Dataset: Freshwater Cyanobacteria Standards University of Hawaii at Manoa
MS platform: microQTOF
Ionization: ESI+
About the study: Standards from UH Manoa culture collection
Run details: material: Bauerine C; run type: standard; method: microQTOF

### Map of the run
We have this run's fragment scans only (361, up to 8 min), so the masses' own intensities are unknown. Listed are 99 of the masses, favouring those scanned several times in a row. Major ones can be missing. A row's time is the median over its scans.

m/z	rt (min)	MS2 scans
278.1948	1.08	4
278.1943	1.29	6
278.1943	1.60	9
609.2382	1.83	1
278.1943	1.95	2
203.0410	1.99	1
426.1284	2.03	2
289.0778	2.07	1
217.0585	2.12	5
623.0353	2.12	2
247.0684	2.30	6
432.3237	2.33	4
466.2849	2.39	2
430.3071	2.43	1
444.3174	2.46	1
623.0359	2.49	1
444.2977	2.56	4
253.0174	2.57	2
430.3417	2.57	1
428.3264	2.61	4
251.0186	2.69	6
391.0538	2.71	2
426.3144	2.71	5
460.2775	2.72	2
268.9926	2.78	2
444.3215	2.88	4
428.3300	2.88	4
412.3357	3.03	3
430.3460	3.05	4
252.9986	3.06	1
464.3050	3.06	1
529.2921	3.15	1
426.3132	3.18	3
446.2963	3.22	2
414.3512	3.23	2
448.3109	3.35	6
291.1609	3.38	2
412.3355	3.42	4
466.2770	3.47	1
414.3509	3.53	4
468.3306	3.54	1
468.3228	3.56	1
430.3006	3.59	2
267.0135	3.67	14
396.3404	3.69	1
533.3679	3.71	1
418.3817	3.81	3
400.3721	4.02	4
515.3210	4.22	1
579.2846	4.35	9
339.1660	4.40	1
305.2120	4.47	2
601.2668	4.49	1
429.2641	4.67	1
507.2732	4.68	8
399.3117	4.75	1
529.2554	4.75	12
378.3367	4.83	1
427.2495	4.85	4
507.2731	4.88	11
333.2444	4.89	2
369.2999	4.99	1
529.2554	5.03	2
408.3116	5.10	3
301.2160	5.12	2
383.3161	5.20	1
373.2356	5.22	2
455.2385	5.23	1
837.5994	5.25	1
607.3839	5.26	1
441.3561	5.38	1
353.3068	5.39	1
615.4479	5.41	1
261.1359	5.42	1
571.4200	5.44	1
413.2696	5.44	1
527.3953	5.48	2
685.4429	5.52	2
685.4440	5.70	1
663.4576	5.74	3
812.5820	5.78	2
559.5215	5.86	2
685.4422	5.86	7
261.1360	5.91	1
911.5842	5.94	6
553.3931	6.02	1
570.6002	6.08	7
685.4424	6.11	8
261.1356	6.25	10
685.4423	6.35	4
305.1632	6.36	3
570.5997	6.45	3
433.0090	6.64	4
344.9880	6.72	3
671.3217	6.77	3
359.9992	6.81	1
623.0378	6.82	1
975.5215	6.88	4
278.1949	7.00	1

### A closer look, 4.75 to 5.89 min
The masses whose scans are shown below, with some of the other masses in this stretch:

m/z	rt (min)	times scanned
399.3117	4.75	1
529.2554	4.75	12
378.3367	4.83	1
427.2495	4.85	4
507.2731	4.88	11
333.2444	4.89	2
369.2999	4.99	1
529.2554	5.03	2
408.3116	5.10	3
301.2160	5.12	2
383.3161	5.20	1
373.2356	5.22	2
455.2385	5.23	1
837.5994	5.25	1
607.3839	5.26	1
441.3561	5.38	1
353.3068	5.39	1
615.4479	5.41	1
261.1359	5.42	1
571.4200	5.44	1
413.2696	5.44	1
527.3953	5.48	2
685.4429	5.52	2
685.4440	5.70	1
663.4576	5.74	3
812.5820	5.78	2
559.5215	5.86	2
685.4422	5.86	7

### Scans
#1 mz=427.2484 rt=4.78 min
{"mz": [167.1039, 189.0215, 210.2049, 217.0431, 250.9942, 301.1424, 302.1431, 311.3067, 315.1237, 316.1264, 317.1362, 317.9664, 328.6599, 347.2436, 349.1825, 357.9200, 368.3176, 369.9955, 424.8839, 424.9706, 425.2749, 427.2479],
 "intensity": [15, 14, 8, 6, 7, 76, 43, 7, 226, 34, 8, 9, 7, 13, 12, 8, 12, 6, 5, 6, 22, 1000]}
Best ion formula, uncertain: C24H36NaO5+. A better scan would help confirm this.

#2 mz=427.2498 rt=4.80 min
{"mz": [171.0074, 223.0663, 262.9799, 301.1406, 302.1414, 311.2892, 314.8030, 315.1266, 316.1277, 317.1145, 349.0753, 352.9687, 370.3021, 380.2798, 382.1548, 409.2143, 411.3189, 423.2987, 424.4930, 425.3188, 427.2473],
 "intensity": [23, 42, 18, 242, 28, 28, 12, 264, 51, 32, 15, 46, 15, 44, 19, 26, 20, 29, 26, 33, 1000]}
Best ion formula, uncertain: C24H36NaO5+. A better scan would help confirm this.

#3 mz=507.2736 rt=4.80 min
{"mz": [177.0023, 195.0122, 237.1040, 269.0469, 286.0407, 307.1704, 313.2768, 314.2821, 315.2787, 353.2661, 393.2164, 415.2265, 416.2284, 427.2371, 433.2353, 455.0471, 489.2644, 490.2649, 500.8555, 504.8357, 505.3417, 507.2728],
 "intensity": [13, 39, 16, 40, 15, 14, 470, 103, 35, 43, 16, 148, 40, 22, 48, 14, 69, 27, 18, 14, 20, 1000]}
The ion is C22H45NaO9P+.

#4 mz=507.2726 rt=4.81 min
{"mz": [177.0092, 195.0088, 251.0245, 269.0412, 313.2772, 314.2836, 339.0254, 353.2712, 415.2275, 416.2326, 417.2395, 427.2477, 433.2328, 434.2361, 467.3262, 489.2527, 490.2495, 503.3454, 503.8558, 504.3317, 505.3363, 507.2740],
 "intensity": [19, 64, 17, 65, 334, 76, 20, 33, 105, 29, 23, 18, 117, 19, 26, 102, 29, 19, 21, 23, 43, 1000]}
Best ion formula, uncertain: C22H45NaO9P+.

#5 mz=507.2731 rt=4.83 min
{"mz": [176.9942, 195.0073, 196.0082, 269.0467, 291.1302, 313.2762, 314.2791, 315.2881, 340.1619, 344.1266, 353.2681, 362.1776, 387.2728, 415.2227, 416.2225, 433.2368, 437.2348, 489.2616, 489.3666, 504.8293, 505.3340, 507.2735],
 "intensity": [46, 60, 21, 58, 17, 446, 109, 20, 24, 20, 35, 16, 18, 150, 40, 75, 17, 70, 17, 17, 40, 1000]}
Likely the lipid LPG 16:0 (C22H45O9P, [M+Na]+).
Peak formulas, by exact mass:
- 313.2762: C19H37O3+
- 315.2881: C19H39O3+
- 433.2368: C21H38O7P+
- 489.2616: C22H43NaO8P+ loss of H2O
- 507.2735: C22H45NaO9P+ (precursor)

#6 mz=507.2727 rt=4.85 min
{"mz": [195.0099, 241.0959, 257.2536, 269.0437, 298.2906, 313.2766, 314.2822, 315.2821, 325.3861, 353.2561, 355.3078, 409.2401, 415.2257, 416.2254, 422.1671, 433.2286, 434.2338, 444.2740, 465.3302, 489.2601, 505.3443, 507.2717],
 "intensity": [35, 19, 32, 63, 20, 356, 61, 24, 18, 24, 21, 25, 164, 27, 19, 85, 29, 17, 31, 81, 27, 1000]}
Best ion formula, uncertain: C22H45NaO9P+.

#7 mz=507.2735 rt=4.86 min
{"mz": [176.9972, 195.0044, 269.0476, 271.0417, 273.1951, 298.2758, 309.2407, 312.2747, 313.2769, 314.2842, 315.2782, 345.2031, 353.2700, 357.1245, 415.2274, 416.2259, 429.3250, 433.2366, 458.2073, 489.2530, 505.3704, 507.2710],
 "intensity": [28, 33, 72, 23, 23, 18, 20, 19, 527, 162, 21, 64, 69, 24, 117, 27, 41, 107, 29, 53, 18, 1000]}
Best ion formula, uncertain: C22H45NaO9P+.

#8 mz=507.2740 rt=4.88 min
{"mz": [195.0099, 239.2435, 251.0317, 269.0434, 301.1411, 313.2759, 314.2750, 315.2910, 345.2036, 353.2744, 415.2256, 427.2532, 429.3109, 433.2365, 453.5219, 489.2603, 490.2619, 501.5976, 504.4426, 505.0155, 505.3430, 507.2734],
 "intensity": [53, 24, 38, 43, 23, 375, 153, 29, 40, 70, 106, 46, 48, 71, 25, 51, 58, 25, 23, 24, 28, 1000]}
Likely the lipid LPG 16:0 (C22H45O9P, [M+Na]+). A better scan would help confirm this.
Peak formulas, by exact mass:
- 301.1411: C11H26O7P+
- 313.2759: C19H37O3+
- 315.2910: C19H39O3+
- 415.2256: C21H36O6P+
- 433.2365: C21H38O7P+
- 489.2603: C22H43NaO8P+ loss of H2O
- 507.2734: C22H45NaO9P+ (precursor)

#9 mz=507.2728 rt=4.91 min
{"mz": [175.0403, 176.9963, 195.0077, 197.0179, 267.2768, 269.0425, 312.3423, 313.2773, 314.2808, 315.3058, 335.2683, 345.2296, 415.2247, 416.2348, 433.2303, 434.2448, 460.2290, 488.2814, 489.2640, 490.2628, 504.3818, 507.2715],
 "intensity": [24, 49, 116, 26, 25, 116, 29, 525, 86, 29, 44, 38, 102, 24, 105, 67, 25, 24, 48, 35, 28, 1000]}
Best ion formula, uncertain: C22H45NaO9P+.

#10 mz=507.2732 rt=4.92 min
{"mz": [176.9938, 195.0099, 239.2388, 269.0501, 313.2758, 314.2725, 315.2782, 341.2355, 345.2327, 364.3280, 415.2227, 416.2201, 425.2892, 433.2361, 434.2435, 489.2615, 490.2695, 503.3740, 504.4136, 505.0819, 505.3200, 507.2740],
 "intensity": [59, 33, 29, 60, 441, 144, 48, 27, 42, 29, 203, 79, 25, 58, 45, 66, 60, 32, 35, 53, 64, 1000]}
Best ion formula, uncertain: C29H40NaO6+.

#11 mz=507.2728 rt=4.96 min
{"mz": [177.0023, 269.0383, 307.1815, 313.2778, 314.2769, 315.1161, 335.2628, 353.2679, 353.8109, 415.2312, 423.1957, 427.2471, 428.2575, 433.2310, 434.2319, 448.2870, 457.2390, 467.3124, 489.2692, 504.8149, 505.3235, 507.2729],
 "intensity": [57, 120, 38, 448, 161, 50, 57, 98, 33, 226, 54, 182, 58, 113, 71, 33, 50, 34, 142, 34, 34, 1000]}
Best ion formula, uncertain: C22H45NaO9P+. A better scan would help confirm this.

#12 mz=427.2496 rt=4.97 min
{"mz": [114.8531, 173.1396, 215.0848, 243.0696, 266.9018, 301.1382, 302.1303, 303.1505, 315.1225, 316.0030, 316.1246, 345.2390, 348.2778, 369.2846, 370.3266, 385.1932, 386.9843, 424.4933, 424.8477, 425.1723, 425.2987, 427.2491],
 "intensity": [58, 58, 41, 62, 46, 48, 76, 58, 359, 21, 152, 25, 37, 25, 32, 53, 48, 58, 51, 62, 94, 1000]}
Best ion formula, uncertain: C24H36NaO5+. A better scan would help confirm this.

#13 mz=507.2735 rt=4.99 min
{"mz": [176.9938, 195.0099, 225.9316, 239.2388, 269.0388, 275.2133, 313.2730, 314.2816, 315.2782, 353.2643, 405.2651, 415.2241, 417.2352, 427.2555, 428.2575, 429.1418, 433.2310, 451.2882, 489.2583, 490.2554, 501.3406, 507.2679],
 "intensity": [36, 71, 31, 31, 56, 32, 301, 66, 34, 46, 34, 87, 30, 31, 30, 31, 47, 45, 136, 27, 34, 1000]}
A weak lead: LPG 16:0, C22H45O9P, [M+Na]+. A better scan would help confirm this.
Peak formulas, by exact mass:
- 239.2388: C16H31O+
- 313.2730: C19H37O3+
- 353.2643: C19H38NaO4+
- 417.2352: C19H39NaO6P+ loss of C3H6O3
- 427.2555: C21H41NaO5P+ loss of CH4O4
- 433.2310: C19H39NaO7P+ loss of C3H6O2
- 489.2583: C22H43NaO8P+ loss of H2O
- 507.2679: C22H45NaO9P+ (precursor)

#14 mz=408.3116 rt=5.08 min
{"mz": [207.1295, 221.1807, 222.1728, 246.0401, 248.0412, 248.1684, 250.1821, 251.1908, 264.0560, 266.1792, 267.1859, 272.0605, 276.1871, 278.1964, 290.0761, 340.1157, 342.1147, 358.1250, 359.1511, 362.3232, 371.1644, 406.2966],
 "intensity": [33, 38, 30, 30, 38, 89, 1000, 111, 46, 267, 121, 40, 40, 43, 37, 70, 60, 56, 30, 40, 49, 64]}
Best ion formula, uncertain: C24H42NO4+.
Peak formulas, by exact mass:
- 250.1821: C15H24NO2+

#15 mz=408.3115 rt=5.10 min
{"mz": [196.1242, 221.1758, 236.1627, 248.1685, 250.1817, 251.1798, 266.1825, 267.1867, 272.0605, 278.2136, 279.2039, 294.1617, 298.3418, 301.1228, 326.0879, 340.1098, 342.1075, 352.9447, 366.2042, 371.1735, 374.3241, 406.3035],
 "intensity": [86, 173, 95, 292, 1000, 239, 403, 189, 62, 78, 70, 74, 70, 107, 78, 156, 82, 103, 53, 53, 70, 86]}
Best ion formula, uncertain: C24H42NO4+. Some main peaks are unassigned, so the spectrum may be mixed.

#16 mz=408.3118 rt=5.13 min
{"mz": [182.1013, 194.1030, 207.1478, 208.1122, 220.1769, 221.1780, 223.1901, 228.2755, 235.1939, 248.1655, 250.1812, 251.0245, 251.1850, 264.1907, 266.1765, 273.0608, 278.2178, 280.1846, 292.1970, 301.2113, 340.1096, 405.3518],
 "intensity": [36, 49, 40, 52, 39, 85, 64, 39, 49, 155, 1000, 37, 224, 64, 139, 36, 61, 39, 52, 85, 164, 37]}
Best ion formula, uncertain: C24H42NO4+.
Peak formulas, by exact mass:
- 208.1122: C15H14N+
- 248.1655: C15H22NO2+
- 250.1812: C15H24NO2+
- 266.1765: C15H24NO3+

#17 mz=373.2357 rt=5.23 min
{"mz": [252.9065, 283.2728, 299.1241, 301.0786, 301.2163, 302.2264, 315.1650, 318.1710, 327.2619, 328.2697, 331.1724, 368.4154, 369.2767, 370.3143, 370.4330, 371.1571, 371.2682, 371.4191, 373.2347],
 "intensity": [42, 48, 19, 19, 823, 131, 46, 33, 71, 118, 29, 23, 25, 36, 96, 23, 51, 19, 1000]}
Best ion formula, uncertain: C21H34NaO4+.

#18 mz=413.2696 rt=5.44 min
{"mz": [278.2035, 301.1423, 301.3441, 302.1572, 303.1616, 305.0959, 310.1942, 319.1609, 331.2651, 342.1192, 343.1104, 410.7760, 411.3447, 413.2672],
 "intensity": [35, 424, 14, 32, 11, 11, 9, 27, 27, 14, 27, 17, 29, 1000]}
Best ion formula, uncertain: C26H37O4+.
Peak formulas, by exact mass:
- 301.1423: C18H21O4+
- 331.2651: C22H35O2+ loss of C4H2O2
- 413.2672: C26H37O4+ (precursor)

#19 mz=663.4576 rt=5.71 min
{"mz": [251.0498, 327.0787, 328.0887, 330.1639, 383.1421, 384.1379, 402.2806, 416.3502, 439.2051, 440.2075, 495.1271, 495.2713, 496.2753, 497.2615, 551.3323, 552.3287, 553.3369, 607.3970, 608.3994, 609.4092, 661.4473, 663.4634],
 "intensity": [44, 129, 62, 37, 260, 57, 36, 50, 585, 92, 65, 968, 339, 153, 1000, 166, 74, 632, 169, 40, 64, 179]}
Level 2: Tris(2,4-di-tert-butylphenyl)phosphate | C42H63O4P | [M+H]+ | c1cc(C(C)(C)C)cc(C(C)(C)C)c1OP(=O)(Oc1ccc(C(C)(C)C)cc1C(C)(C)C)Oc1ccc(C(C)(C)C)cc1C(C)(C)C.
Peak formulas, by exact mass:
- 383.1421: C22H24O4P+
- 439.2051: C26H32O4P+
- 551.3323: C34H48O4P+

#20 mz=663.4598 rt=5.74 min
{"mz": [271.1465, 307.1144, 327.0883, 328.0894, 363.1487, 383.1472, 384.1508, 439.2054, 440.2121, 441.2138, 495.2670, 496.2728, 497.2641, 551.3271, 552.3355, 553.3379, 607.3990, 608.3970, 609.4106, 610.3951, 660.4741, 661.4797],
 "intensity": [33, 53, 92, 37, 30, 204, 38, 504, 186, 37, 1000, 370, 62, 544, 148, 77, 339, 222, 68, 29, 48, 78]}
Neutral formula C42H63O4P ([M+H]+); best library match Tris(2,4-di-tert-butylphenyl)phosphate, SMILES CC(C)(C)c1ccc(OP(=O)(Oc2ccc(C(C)(C)C)cc2C(C)(C)C)Oc2ccc(C(C)(C)C)cc2C(C)(C)C)c(C(C)(C)C)c1.
Peak formulas, by exact mass:
- 439.2054: C26H32O4P+
- 495.2670: C30H40O4P+
- 551.3271: C34H48O4P+

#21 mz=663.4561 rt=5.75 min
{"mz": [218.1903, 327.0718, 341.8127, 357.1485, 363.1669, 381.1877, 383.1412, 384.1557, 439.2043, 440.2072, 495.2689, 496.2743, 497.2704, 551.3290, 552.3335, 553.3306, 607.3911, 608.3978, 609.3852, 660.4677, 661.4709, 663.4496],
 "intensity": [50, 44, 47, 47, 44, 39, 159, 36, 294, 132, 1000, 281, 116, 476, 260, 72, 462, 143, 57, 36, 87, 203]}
C42H63O4P, seen as [M+H]+. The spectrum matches Tris(2,4-di-tert-butylphenyl)phosphate, CC(C)(C)c1ccc(OP(=O)(Oc2ccc(C(C)(C)C)cc2C(C)(C)C)Oc2ccc(C(C)(C)C)cc2C(C)(C)C)c(C(C)(C)C)c1 (MSI level 2).
Peak formulas, by exact mass:
- 383.1412: C22H24O4P+
- 439.2043: C26H32O4P+
- 495.2689: C30H40O4P+
- 551.3290: C34H48O4P+
- 607.3911: C38H56O4P+ loss of C4H8
- 663.4496: C42H64O4P+ (precursor)

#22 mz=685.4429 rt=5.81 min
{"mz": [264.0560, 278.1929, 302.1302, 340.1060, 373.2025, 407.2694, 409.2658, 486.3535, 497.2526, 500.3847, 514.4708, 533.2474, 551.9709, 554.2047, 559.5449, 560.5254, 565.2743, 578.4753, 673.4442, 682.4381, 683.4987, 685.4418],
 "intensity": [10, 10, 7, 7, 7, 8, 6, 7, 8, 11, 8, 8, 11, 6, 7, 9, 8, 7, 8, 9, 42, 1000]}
Best ion formula, uncertain: C42H63NaO4P+. Another ion of the same compound would help confirm this.

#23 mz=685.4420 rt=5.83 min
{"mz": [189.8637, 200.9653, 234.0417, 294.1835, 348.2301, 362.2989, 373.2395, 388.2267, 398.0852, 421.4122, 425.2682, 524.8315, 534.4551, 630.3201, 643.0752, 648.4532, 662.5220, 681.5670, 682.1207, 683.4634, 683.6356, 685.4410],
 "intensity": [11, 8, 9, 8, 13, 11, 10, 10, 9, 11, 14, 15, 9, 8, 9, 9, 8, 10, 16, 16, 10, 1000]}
Best ion formula, uncertain: C42H63NaO4P+. Another ion of the same compound would help confirm this.

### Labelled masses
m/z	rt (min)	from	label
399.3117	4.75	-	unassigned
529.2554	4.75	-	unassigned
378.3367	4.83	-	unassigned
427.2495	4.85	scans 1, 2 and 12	tentatively C24H36NaO5+
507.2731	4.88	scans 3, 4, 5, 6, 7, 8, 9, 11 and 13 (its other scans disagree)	likely LPG 16:0, C22H45O9P [M+Na]+
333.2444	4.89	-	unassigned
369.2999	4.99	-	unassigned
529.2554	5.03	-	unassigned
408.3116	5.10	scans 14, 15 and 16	tentatively C24H42NO4+
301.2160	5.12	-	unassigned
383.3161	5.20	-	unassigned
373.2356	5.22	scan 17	tentatively C21H34NaO4+
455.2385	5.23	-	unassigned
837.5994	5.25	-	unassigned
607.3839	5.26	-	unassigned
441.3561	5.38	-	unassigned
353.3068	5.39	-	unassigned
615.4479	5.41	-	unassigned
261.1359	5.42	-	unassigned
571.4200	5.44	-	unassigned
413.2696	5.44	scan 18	tentatively C26H37O4+
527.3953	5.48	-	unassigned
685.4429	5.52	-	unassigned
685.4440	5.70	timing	probably [M+Na]+ of the molecule that gives 663.4576 (putatively Tris(2,4-di-tert-butylphenyl)phosphate), usually a lab contaminant
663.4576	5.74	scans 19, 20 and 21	putatively Tris(2,4-di-tert-butylphenyl)phosphate, C42H63O4P [M+H]+, usually a lab contaminant
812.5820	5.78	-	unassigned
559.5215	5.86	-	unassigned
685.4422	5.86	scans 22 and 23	tentatively C42H63NaO4P+

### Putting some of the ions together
- At 5.74 min, 2 masses probably come from one molecule, putatively Tris(2,4-di-tert-butylphenyl)phosphate (C42H63O4P), usually a lab contaminant: 663.4576 [M+H]+ and 685.4440 [M+Na]+.